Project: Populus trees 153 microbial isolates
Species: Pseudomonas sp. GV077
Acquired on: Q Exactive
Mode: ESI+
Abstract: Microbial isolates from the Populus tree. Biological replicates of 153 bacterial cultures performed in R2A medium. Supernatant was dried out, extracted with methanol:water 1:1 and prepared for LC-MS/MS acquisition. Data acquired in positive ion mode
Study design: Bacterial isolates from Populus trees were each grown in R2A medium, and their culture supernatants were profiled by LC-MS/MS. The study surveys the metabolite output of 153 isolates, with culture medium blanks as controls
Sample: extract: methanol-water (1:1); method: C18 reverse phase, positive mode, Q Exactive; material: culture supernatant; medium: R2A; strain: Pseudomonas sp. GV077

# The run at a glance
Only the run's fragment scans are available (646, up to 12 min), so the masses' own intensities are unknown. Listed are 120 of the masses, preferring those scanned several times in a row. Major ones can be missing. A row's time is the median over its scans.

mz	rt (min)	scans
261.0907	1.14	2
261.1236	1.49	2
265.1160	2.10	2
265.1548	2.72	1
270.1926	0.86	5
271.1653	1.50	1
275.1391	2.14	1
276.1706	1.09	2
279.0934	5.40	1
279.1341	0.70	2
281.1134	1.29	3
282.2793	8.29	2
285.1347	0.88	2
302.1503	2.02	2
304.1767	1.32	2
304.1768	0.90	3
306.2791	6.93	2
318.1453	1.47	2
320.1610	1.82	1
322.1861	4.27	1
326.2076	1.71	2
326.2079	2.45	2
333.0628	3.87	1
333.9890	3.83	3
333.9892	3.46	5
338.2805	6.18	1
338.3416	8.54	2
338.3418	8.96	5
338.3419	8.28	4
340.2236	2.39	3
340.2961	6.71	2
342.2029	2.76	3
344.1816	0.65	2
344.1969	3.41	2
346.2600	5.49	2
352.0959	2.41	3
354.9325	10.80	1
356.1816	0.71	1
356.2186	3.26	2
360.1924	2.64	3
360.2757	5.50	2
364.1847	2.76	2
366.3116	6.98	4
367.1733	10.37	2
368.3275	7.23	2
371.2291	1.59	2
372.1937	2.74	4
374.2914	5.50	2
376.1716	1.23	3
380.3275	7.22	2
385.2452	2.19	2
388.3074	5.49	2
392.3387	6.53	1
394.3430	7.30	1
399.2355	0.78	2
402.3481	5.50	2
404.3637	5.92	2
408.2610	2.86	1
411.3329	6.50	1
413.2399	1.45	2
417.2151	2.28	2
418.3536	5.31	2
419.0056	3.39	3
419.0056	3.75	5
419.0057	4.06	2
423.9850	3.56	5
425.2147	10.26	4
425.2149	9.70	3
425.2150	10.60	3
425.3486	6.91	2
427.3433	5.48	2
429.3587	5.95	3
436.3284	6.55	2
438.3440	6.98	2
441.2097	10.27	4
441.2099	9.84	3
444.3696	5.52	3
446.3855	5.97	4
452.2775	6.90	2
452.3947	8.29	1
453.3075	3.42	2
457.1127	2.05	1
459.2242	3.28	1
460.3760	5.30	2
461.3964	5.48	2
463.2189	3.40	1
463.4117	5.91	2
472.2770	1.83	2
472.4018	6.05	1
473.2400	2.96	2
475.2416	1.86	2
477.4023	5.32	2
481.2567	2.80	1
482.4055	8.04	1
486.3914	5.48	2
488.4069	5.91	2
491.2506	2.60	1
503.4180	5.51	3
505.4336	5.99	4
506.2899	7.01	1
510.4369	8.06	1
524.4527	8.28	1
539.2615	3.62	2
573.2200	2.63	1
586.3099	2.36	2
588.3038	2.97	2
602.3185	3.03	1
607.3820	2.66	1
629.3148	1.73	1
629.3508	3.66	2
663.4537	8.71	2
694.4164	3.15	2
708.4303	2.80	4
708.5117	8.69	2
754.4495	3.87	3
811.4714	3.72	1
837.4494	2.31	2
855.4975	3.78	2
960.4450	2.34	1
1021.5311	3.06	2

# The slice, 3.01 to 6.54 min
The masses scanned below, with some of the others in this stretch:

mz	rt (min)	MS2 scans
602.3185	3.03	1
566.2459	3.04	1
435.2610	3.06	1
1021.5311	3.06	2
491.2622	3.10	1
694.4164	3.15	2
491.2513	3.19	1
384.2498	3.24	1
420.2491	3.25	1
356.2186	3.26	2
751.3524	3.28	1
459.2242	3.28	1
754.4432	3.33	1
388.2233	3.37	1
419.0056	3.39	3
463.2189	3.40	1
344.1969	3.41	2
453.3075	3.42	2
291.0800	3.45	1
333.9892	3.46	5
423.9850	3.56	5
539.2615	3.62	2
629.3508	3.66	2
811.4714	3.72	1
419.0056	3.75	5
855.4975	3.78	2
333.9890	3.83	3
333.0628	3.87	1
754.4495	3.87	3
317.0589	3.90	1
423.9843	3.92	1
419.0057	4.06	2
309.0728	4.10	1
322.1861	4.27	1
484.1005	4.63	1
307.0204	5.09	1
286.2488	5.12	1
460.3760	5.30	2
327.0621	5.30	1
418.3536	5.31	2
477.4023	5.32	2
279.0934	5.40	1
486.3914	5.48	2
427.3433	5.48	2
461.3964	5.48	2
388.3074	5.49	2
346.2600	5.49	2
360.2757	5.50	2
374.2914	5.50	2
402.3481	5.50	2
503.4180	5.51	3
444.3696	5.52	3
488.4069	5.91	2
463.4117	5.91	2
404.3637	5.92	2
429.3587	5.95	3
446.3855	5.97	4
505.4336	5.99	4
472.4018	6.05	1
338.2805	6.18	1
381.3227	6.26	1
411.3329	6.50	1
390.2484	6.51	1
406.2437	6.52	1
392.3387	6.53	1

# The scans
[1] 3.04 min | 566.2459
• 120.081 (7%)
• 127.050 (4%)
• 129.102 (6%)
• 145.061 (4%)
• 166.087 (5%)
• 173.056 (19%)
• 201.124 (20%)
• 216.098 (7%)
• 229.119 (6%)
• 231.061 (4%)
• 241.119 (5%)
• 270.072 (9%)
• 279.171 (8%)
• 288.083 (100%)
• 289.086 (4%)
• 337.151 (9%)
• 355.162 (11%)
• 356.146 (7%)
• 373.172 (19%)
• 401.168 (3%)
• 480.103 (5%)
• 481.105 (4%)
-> Likely formula C25H35N5O10 ([M+H]+, ion C25H36N5O10+).
Assigned peaks: 373.172: C15H25N4O7+ loss of C10H11NO3; 356.146: C15H22N3O7+; 355.162: C15H23N4O6+; 288.083: C10H14N3O7+; 279.171: C15H23N2O3+; 270.072: C10H12N3O6+; 241.119: C11H17N2O4+; 229.119: C10H17N2O4+; 216.098: C8H14N3O4+; 201.124: C9H17N2O3+; 173.056: C6H9N2O4+; 166.087: C9H12NO2+; 129.102: C6H13N2O+; 120.081: C8H10N+

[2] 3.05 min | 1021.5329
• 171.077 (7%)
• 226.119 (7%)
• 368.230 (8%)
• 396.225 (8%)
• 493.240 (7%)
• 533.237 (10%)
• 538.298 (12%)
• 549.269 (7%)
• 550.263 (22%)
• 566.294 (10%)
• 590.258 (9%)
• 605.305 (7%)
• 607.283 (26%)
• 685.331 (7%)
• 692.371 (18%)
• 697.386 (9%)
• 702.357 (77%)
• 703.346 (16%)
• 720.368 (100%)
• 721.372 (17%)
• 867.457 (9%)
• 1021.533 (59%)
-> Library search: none. No confident formula. Fragments with one fitting formula: 171.077 C7H11N2O3+.

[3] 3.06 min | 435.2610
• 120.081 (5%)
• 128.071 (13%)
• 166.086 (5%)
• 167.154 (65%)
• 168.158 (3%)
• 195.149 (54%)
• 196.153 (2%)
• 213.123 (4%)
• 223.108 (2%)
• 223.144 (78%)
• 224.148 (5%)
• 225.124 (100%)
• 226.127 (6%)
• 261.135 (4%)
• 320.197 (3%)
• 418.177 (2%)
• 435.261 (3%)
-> Likely formula C22H34N4O5 ([M+H]+, ion C22H35N4O5+).
Assigned peaks: 435.261: C22H35N4O5+ precursor; 225.124: C11H17N2O3+; 223.144: C12H19N2O2+; 195.149: C11H19N2O+; 167.154: C10H19N2+; 166.086: C9H12NO2+; 128.071: C6H10NO2+; 120.081: C8H10N+

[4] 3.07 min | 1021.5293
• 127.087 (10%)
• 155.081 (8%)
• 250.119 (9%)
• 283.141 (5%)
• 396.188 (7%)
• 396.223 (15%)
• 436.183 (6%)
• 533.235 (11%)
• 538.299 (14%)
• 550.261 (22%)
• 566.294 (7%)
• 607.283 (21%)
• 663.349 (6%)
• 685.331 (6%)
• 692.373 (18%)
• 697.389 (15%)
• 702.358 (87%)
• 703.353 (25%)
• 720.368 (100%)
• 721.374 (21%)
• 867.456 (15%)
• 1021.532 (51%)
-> Ion formula probably C52H69N12O10+. This ion alone may not settle the call.
Assigned peaks: 1021.532: C52H69N12O10+ precursor; 702.358: C32H48N9O9+; 250.119: C12H16N3O3+; 155.081: C7H11N2O2+; 127.087: C6H11N2O+

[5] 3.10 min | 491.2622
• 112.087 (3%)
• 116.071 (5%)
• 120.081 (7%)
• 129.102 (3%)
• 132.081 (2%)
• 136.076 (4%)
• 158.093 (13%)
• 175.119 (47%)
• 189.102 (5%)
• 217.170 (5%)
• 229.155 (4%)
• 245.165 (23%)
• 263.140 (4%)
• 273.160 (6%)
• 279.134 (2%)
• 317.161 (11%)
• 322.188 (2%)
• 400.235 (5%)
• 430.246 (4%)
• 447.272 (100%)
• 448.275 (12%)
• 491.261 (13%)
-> Likely formula C23H34N6O6 ([M+H]+, ion C23H35N6O6+).
Assigned peaks: 491.261: C23H35N6O6+ precursor; 447.272: C22H35N6O4+ loss of CO2; 430.246: C22H32N5O4+ loss of CH3NO2; 400.235: C21H30N5O3+ loss of C2H5NO3; 317.161: C16H21N4O3+ loss of C7H14N2O3; 273.160: C16H21N2O2+; 245.165: C15H21N2O+; 217.170: C14H21N2+; 189.102: C11H13N2O+; 175.119: C6H15N4O2+; 158.093: C6H12N3O2+; 120.081: C8H10N+; 116.071: C5H10NO2+

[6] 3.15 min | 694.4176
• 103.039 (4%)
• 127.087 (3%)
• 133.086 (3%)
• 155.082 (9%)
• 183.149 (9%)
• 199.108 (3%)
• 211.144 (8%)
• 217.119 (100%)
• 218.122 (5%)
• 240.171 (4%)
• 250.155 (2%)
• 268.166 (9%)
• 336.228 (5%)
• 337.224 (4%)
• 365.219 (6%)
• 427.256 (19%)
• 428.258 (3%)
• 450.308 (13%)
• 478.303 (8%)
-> Ion formula probably C33H56N7O9+.
Assigned peaks: 427.256: C20H35N4O6+; 365.219: C18H29N4O4+; 336.228: C18H30N3O3+; 268.166: C13H22N3O3+; 240.171: C12H22N3O2+; 217.119: C9H17N2O4+; 211.144: C11H19N2O2+; 183.149: C10H19N2O+; 155.082: C7H11N2O2+

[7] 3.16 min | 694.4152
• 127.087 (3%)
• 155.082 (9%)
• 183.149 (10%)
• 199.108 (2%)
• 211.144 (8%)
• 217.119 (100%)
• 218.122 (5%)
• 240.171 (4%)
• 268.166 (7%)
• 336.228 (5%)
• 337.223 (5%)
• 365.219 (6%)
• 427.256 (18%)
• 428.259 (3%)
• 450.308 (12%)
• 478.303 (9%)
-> Ion formula probably C33H56N7O9+.
Assigned peaks: 427.256: C20H35N4O6+; 336.228: C18H30N3O3+; 268.166: C13H22N3O3+; 240.171: C12H22N3O2+; 217.119: C9H17N2O4+; 211.144: C11H19N2O2+; 183.149: C10H19N2O+; 155.082: C7H11N2O2+

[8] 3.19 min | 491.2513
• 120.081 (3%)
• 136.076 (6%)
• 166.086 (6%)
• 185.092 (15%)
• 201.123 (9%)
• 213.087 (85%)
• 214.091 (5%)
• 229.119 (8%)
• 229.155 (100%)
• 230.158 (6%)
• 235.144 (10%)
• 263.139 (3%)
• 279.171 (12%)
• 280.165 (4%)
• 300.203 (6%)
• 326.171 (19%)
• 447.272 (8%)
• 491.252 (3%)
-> Ion formula probably C24H35N4O7+.
Assigned peaks: 491.252: C24H35N4O7+ precursor; 326.171: C15H24N3O5+ loss of C9H11NO2; 280.165: C14H22N3O3+; 279.171: C15H23N2O3+; 235.144: C13H19N2O2+; 229.155: C11H21N2O3+; 229.119: C10H17N2O4+; 213.087: C9H13N2O4+; 201.123: C9H17N2O3+; 185.092: C8H13N2O3+; 166.086: C9H12NO2+; 136.076: C8H10NO+

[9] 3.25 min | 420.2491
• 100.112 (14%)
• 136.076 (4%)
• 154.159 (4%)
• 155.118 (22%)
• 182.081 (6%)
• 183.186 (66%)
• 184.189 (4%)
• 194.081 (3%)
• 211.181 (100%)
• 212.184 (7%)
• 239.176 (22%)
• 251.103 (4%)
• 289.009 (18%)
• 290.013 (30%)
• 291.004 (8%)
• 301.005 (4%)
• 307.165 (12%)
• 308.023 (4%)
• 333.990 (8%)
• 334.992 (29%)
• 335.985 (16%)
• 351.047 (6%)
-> Ion formula probably C22H34N3O5+.
Assigned peaks: 307.165: C16H23N2O4+ loss of C6H11NO; 251.103: C12H15N2O4+ loss of C10H19NO; 239.176: C13H23N2O2+ loss of C9H11NO3; 211.181: C12H23N2O+; 183.186: C11H23N2+; 182.081: C9H12NO3+; 155.118: C8H15N2O+; 136.076: C8H10NO+; 100.112: C6H14N+

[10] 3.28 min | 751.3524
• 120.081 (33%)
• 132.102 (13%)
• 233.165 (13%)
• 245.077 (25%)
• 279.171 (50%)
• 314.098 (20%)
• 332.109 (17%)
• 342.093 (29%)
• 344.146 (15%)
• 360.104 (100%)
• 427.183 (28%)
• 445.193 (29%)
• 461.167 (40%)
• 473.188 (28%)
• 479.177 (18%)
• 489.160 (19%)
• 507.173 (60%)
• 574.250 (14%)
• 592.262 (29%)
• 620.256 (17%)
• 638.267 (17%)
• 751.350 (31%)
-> Likely formula C34H50N6O13 ([M+H]+, ion C34H51N6O13+). Class: Carboxylic acids and derivatives.
Assigned peaks: 751.350: C34H51N6O13+ precursor; 638.267: C28H40N5O12+ loss of C6H11NO; 620.256: C28H38N5O11+ loss of C6H13NO2; 592.262: C27H38N5O10+ loss of C7H13NO3; 507.173: C22H27N4O10+; 473.188: C19H29N4O10+; 360.104: C13H18N3O9+; 344.146: C14H22N3O7+; 342.093: C13H16N3O8+; 332.109: C12H18N3O8+; 314.098: C12H16N3O7+; 279.171: C15H23N2O3+; 245.077: C9H13N2O6+; 233.165: C14H21N2O+; 132.102: C6H14NO2+; 120.081: C8H10N+

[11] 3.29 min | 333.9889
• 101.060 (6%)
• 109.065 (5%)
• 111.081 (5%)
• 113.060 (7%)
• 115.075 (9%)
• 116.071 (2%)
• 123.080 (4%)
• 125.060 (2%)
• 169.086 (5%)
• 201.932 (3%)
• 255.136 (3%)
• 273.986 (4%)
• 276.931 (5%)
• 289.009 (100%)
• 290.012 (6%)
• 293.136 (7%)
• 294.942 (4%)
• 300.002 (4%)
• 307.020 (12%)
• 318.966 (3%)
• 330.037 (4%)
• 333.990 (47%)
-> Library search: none. No confident formula. Fragments with one fitting formula: 115.075 C6H11O2+, 113.060 C6H9O2+, 101.060 C5H9O2+.

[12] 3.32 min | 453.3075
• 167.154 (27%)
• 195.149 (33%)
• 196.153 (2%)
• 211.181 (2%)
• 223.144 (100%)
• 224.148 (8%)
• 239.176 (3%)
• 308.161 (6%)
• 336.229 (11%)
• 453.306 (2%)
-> Likely formula C23H40N4O5 ([M+H]+, ion C23H41N4O5+).
Assigned peaks: 453.306: C23H41N4O5+ precursor; 336.229: C18H30N3O3+ loss of C5H11NO2; 308.161: C15H22N3O4+ loss of C8H19NO; 223.144: C12H19N2O2+; 195.149: C11H19N2O+; 167.154: C10H19N2+

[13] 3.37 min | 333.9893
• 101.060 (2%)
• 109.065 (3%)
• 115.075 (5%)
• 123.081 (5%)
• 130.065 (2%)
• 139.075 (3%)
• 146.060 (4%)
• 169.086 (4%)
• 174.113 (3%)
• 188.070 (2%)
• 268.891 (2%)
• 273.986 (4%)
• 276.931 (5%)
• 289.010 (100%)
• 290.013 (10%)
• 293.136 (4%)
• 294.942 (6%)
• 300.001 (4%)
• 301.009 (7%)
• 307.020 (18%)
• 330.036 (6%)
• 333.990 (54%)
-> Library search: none. Candidate ion formulas, none certain: C15H13BrNOS+, score 0.20. Fragments with one fitting formula: 115.075 C6H11O2+.

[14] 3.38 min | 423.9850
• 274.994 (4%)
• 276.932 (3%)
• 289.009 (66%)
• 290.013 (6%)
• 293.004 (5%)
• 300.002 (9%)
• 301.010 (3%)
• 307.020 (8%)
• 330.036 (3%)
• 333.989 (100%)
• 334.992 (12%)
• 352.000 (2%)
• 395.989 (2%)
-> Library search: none. Candidate ion formulas, none certain: C17H15BrNO5S+, score 0.53. Top candidate: [M+H]+ of C17H14BrNO5S. If C17H15BrNO5S+: assigned product ions: 333.989 C15H13BrNOS+, 300.002 C15H11BrNO+.

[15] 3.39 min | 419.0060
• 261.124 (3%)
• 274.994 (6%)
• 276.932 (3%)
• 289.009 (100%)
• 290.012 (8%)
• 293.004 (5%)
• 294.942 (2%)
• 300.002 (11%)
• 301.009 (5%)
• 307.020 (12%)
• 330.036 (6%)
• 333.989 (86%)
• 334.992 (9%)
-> Probably not a sample metabolite as such: iron adduct ion, FeC17H15O9+.

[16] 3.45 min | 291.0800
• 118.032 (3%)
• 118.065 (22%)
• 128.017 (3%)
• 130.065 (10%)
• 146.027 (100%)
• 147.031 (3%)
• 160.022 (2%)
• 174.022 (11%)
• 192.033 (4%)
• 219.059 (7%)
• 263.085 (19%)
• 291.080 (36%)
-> Ion formula probably C14H15N2O3S+.
Assigned peaks: 291.080: C14H15N2O3S+ precursor; 263.085: C13H15N2O2S+ loss of CO; 219.059: C11H11N2OS+ loss of C3H4O2; 174.022: C6H8NO3S+ loss of C8H7N; 146.027: C5H8NO2S+ loss of C9H7NO; 130.065: C9H8N+ loss of C5H7NO3S; 118.065: C8H8N+ loss of C6H7NO3S

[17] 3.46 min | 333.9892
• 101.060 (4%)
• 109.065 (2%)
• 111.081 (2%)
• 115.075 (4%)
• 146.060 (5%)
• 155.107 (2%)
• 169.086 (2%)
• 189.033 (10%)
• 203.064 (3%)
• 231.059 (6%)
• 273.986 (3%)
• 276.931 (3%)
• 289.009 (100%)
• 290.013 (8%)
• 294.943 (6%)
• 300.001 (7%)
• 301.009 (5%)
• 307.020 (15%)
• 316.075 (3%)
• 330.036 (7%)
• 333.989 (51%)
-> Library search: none. Candidate ion formulas, none certain: C15H13BrNOS+, score 0.14.

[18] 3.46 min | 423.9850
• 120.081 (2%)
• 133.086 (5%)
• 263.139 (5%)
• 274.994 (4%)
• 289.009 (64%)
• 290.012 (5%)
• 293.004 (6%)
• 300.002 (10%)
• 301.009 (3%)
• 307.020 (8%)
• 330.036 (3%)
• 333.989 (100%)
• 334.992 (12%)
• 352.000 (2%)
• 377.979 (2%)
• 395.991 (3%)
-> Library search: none. Candidate ion formulas, none certain: C17H15BrNO5S+, score 0.49.

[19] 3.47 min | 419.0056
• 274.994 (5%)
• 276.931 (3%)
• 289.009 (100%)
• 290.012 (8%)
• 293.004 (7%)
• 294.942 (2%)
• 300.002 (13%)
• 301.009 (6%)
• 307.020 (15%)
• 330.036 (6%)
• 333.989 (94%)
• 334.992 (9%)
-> Probably not a sample metabolite as such: iron adduct ion, FeC17H15O9+.

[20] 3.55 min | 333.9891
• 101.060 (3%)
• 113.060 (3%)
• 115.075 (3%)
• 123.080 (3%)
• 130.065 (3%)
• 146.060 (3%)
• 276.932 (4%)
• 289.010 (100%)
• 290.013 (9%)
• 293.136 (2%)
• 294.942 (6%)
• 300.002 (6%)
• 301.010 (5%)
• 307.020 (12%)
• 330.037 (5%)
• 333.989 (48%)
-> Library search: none. Candidate ion formulas, none certain: C15H13BrNOS+, score 0.12.

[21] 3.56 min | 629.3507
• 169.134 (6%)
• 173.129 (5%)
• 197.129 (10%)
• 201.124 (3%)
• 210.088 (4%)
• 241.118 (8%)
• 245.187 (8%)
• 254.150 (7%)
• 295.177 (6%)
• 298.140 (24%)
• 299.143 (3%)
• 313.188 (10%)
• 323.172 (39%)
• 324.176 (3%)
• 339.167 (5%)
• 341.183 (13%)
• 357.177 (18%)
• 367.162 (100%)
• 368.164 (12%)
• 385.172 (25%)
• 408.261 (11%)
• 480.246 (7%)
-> Ion formula probably C28H49N6O10+.
Assigned peaks: 480.246: C22H34N5O7+ loss of C6H15NO3; 385.172: C16H25N4O7+; 341.183: C15H25N4O5+; 339.167: C15H23N4O5+; 323.172: C15H23N4O4+; 313.188: C14H25N4O4+; 298.140: C13H20N3O5+; 295.177: C14H23N4O3+; 254.150: C12H20N3O3+; 245.187: C12H25N2O3+; 241.118: C11H17N2O4+; 210.088: C9H12N3O3+; 197.129: C10H17N2O2+; 173.129: C8H17N2O2+; 169.134: C9H17N2O+

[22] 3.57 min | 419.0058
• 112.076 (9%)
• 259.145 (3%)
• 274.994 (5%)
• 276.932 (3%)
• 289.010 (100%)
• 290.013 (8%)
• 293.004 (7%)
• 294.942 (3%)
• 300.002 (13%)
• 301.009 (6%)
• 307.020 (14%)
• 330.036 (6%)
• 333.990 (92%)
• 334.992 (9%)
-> Probably not a sample metabolite as such: iron adduct ion, FeC17H15O9+.

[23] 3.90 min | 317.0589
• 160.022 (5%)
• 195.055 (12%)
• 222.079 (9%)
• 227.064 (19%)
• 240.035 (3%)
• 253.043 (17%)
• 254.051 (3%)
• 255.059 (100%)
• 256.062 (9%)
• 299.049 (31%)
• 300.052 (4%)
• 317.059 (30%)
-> Likely formula C15H12N2O4S ([M+H]+, ion C15H13N2O4S+).
Assigned peaks: 317.059: C15H13N2O4S+ precursor; 299.049: C15H11N2O3S+ loss of H2O; 255.059: C14H11N2OS+ loss of CH2O3; 253.043: C14H9N2OS+ loss of CH2O2 + H2O; 227.064: C13H11N2S+ loss of C2H2O4; 195.055: C12H7N2O+ loss of C3H6O3S; 160.022: C9H6NS+ loss of C6H7NO4

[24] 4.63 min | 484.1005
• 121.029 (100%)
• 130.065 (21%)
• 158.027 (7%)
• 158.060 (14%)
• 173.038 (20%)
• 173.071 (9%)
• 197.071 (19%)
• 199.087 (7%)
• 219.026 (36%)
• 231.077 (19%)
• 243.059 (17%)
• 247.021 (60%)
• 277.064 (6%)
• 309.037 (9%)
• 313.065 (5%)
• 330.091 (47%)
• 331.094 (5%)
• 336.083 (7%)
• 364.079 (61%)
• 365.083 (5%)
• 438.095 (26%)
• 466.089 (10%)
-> Likely formula C23H21N3O5S2 ([M+H]+, ion C23H22N3O5S2+).
Assigned peaks: 466.089: C23H20N3O4S2+ loss of H2O; 438.095: C22H20N3O3S2+ loss of CH2O2; 364.079: C16H18N3O3S2+ loss of C7H4O2; 336.083: C15H18N3O2S2+ loss of C8H4O3; 330.091: C16H16N3O3S+ loss of C7H6O2S; 313.065: C16H13N2O3S+ loss of C7H9NO2S; 243.059: C13H11N2OS+; 231.077: C12H11N2O3+; 199.087: C12H11N2O+; 197.071: C12H9N2O+; 173.071: C10H9N2O+; 158.060: C10H8NO+; 158.027: C6H8NO2S+; 130.065: C9H8N+; 121.029: C7H5O2+

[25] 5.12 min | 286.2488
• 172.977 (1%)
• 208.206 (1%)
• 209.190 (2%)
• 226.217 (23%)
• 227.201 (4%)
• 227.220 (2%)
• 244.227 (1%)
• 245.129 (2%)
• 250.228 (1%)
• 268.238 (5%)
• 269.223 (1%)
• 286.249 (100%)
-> Likely formula C15H31N3O2 ([M+H]+, ion C15H32N3O2+). Class: Fatty Acyls.
Possible structures for C15H31N3O2 [M+H]+ (probability): 14-(diaminomethylideneamino)tetradecanoic acid, NC(N)=NCCCCCCCCCCCCCC(=O)O, p=31%; something else, p=69%
Assigned peaks: 286.249: C15H32N3O2+ precursor; 268.238: C15H30N3O+ loss of H2O; 227.201: C14H27O2+ loss of CH5N3; 226.217: C14H28NO+ loss of CH4N2O; 209.190: C14H25O+ loss of CH7N3O; 208.206: C14H26N+ loss of CH6N2O2

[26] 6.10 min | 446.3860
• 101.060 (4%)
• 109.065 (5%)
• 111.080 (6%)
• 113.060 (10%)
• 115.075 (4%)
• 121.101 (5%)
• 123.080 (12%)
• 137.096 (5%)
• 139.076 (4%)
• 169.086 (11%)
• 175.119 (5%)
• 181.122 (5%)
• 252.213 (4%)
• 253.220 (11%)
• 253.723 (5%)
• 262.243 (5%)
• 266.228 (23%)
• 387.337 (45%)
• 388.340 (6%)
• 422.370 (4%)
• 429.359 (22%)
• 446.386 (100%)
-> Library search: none. No confident formula. Neutral losses: NH3 to 429.359. Fragments with one fitting formula: 137.096 C9H13O+, 123.080 C8H11O+, 121.101 C9H13+, 115.075 C6H11O2+, 113.060 C6H9O2+, 111.080 C7H11O+, 109.065 C7H9O+, 101.060 C5H9O2+.

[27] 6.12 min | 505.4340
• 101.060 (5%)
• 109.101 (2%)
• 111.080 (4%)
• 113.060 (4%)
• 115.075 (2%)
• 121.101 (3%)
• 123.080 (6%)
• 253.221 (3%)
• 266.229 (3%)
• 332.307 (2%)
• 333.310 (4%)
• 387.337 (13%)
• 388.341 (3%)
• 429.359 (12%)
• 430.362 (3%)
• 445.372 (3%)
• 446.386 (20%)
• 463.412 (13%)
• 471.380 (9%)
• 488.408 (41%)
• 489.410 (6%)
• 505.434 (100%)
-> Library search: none. No confident formula. Neutral losses: NH3 to 488.408. Fragments with one fitting formula: 123.080 C8H11O+, 121.101 C9H13+, 115.075 C6H11O2+, 113.060 C6H9O2+, 111.080 C7H11O+, 109.101 C8H13+, 101.060 C5H9O2+.

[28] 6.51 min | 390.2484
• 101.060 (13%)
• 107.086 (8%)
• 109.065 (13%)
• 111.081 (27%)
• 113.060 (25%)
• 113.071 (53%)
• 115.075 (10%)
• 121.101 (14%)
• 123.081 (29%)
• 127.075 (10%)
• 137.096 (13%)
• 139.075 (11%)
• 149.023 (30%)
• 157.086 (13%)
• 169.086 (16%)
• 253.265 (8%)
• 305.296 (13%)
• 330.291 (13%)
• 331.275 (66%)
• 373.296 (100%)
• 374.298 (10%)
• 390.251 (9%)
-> Ion formula probably C19H36NO7+. This scan alone may not settle the call.

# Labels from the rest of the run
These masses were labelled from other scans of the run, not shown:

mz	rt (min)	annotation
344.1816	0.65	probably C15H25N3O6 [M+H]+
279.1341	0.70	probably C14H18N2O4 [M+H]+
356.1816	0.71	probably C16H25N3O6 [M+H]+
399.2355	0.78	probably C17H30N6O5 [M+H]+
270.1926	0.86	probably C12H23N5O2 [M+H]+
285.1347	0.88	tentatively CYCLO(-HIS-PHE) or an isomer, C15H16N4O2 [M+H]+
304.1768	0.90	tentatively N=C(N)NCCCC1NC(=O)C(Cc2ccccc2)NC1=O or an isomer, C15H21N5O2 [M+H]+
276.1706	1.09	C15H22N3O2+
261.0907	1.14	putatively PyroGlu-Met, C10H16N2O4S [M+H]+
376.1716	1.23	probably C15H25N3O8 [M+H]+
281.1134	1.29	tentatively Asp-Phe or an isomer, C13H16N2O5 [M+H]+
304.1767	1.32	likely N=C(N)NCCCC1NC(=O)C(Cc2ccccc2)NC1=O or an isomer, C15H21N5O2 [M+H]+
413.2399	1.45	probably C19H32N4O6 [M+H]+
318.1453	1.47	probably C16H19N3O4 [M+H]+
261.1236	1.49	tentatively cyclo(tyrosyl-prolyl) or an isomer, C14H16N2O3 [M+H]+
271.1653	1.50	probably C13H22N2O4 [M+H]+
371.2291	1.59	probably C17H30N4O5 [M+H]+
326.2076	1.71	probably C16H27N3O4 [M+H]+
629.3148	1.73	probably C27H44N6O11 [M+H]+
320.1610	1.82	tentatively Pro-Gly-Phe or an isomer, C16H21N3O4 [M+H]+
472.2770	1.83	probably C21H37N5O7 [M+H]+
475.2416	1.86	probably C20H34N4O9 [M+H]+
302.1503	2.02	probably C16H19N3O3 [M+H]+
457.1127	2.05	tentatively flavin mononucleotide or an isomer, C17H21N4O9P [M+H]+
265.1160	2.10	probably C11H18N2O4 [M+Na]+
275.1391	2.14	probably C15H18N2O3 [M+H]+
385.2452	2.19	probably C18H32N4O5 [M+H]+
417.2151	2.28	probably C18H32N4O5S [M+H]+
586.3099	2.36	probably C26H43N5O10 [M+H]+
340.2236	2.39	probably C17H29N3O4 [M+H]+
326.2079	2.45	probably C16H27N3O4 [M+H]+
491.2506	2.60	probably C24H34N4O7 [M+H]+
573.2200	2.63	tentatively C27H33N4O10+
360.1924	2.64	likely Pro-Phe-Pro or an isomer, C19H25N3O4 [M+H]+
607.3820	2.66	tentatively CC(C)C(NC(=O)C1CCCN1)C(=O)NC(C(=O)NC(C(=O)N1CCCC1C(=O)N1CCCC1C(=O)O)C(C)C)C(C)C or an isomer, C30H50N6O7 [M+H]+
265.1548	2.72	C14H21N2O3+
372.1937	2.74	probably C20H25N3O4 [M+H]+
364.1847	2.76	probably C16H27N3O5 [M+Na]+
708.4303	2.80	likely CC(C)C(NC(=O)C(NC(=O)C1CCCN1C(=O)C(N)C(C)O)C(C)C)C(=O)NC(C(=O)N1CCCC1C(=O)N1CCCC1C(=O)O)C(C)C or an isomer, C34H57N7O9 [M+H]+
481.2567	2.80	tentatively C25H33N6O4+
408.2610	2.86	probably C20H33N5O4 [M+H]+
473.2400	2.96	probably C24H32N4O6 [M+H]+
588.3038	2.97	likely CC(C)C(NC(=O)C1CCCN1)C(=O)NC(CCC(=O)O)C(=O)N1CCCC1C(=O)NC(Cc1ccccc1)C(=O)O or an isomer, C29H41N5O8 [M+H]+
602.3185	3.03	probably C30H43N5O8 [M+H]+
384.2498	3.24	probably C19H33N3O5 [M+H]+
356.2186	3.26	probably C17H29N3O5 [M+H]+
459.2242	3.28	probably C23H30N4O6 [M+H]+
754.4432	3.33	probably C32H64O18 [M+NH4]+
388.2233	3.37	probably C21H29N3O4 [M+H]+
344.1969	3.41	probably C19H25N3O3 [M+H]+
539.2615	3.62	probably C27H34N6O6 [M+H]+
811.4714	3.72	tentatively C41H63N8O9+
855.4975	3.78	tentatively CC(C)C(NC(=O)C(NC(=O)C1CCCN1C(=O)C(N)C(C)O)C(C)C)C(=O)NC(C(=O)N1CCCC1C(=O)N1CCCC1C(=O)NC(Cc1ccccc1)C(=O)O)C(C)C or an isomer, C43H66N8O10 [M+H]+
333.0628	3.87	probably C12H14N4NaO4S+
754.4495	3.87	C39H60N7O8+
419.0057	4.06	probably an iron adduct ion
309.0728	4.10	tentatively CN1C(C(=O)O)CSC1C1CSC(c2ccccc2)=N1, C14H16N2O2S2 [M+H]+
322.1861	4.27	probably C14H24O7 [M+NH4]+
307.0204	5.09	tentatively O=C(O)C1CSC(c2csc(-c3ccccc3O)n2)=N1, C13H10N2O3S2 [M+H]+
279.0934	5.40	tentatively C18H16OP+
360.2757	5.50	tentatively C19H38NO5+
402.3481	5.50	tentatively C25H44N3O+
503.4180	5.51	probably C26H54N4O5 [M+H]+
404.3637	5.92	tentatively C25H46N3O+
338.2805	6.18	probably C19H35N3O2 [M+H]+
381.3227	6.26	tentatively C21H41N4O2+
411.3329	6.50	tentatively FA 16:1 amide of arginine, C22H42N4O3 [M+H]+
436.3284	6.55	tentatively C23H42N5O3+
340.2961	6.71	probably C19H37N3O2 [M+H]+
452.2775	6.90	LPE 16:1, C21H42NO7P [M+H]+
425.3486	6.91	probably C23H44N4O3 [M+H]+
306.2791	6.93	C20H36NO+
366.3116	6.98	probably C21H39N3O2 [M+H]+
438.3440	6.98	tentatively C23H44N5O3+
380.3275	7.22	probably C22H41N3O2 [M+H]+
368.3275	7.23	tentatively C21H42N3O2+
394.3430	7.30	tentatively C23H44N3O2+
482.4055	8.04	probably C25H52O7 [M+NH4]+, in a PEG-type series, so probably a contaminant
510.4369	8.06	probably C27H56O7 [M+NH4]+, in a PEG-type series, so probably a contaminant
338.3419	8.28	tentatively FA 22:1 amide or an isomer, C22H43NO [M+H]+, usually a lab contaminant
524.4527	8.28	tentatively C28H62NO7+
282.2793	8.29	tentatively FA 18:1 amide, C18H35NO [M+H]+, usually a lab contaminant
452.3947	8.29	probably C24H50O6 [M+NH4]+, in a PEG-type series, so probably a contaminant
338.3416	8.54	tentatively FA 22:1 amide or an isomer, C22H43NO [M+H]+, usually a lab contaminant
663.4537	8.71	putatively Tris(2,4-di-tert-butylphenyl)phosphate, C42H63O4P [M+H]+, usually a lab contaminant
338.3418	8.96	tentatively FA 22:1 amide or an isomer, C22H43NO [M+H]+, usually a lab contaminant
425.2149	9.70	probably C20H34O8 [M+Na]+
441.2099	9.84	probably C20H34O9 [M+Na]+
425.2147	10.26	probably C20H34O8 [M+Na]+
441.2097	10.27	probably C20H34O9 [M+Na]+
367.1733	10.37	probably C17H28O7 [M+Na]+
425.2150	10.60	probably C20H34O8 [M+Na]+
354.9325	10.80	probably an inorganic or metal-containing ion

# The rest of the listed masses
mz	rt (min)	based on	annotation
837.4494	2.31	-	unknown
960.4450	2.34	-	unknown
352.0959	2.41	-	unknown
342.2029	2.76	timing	probably [M+H]+ of the molecule that gives 364.1847 (C16H27N3O5)
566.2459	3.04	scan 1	probably C25H35N5O10 [M+H]+
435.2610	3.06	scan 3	probably C22H34N4O5 [M+H]+
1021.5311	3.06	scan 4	tentatively C52H69N12O10+
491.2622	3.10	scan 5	probably C23H34N6O6 [M+H]+
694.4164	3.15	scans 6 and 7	tentatively C33H56N7O9+
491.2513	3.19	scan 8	tentatively C24H35N4O7+
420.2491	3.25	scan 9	tentatively C22H34N3O5+
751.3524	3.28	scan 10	probably C34H50N6O13 [M+H]+
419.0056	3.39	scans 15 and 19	probably an iron adduct ion
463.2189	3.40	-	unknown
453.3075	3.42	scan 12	probably C23H40N4O5 [M+H]+
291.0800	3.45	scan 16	tentatively C14H15N2O3S+
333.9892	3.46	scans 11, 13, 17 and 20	unknown
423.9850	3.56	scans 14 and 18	unknown
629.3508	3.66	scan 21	tentatively C28H49N6O10+
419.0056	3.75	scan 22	probably an iron adduct ion
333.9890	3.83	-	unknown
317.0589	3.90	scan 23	probably C15H12N2O4S [M+H]+
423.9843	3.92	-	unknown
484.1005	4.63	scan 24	probably C23H21N3O5S2 [M+H]+
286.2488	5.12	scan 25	probably C15H31N3O2 [M+H]+
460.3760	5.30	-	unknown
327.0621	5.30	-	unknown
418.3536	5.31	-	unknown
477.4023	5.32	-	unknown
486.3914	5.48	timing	probably [M+H-NH3]+ of the molecule that gives 503.4180 (C26H54N4O5)
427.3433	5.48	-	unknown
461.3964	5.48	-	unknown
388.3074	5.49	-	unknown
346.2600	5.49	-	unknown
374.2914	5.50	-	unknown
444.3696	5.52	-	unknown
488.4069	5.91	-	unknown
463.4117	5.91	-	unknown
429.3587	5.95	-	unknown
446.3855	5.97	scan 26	unknown
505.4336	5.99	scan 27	unknown
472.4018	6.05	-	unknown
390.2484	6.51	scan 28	tentatively C19H36NO7+
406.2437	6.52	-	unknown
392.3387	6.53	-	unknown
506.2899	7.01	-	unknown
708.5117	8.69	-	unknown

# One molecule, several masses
- At 2.76 min, 2 masses probably come from one molecule, C16H27N3O5: 364.1847 [M+Na]+ and 342.2029 [M+H]+.
- At 5.51 min, 2 masses probably come from one molecule, C26H54N4O5: 503.4180 [M+H]+ and 486.3914 [M+H-NH3]+.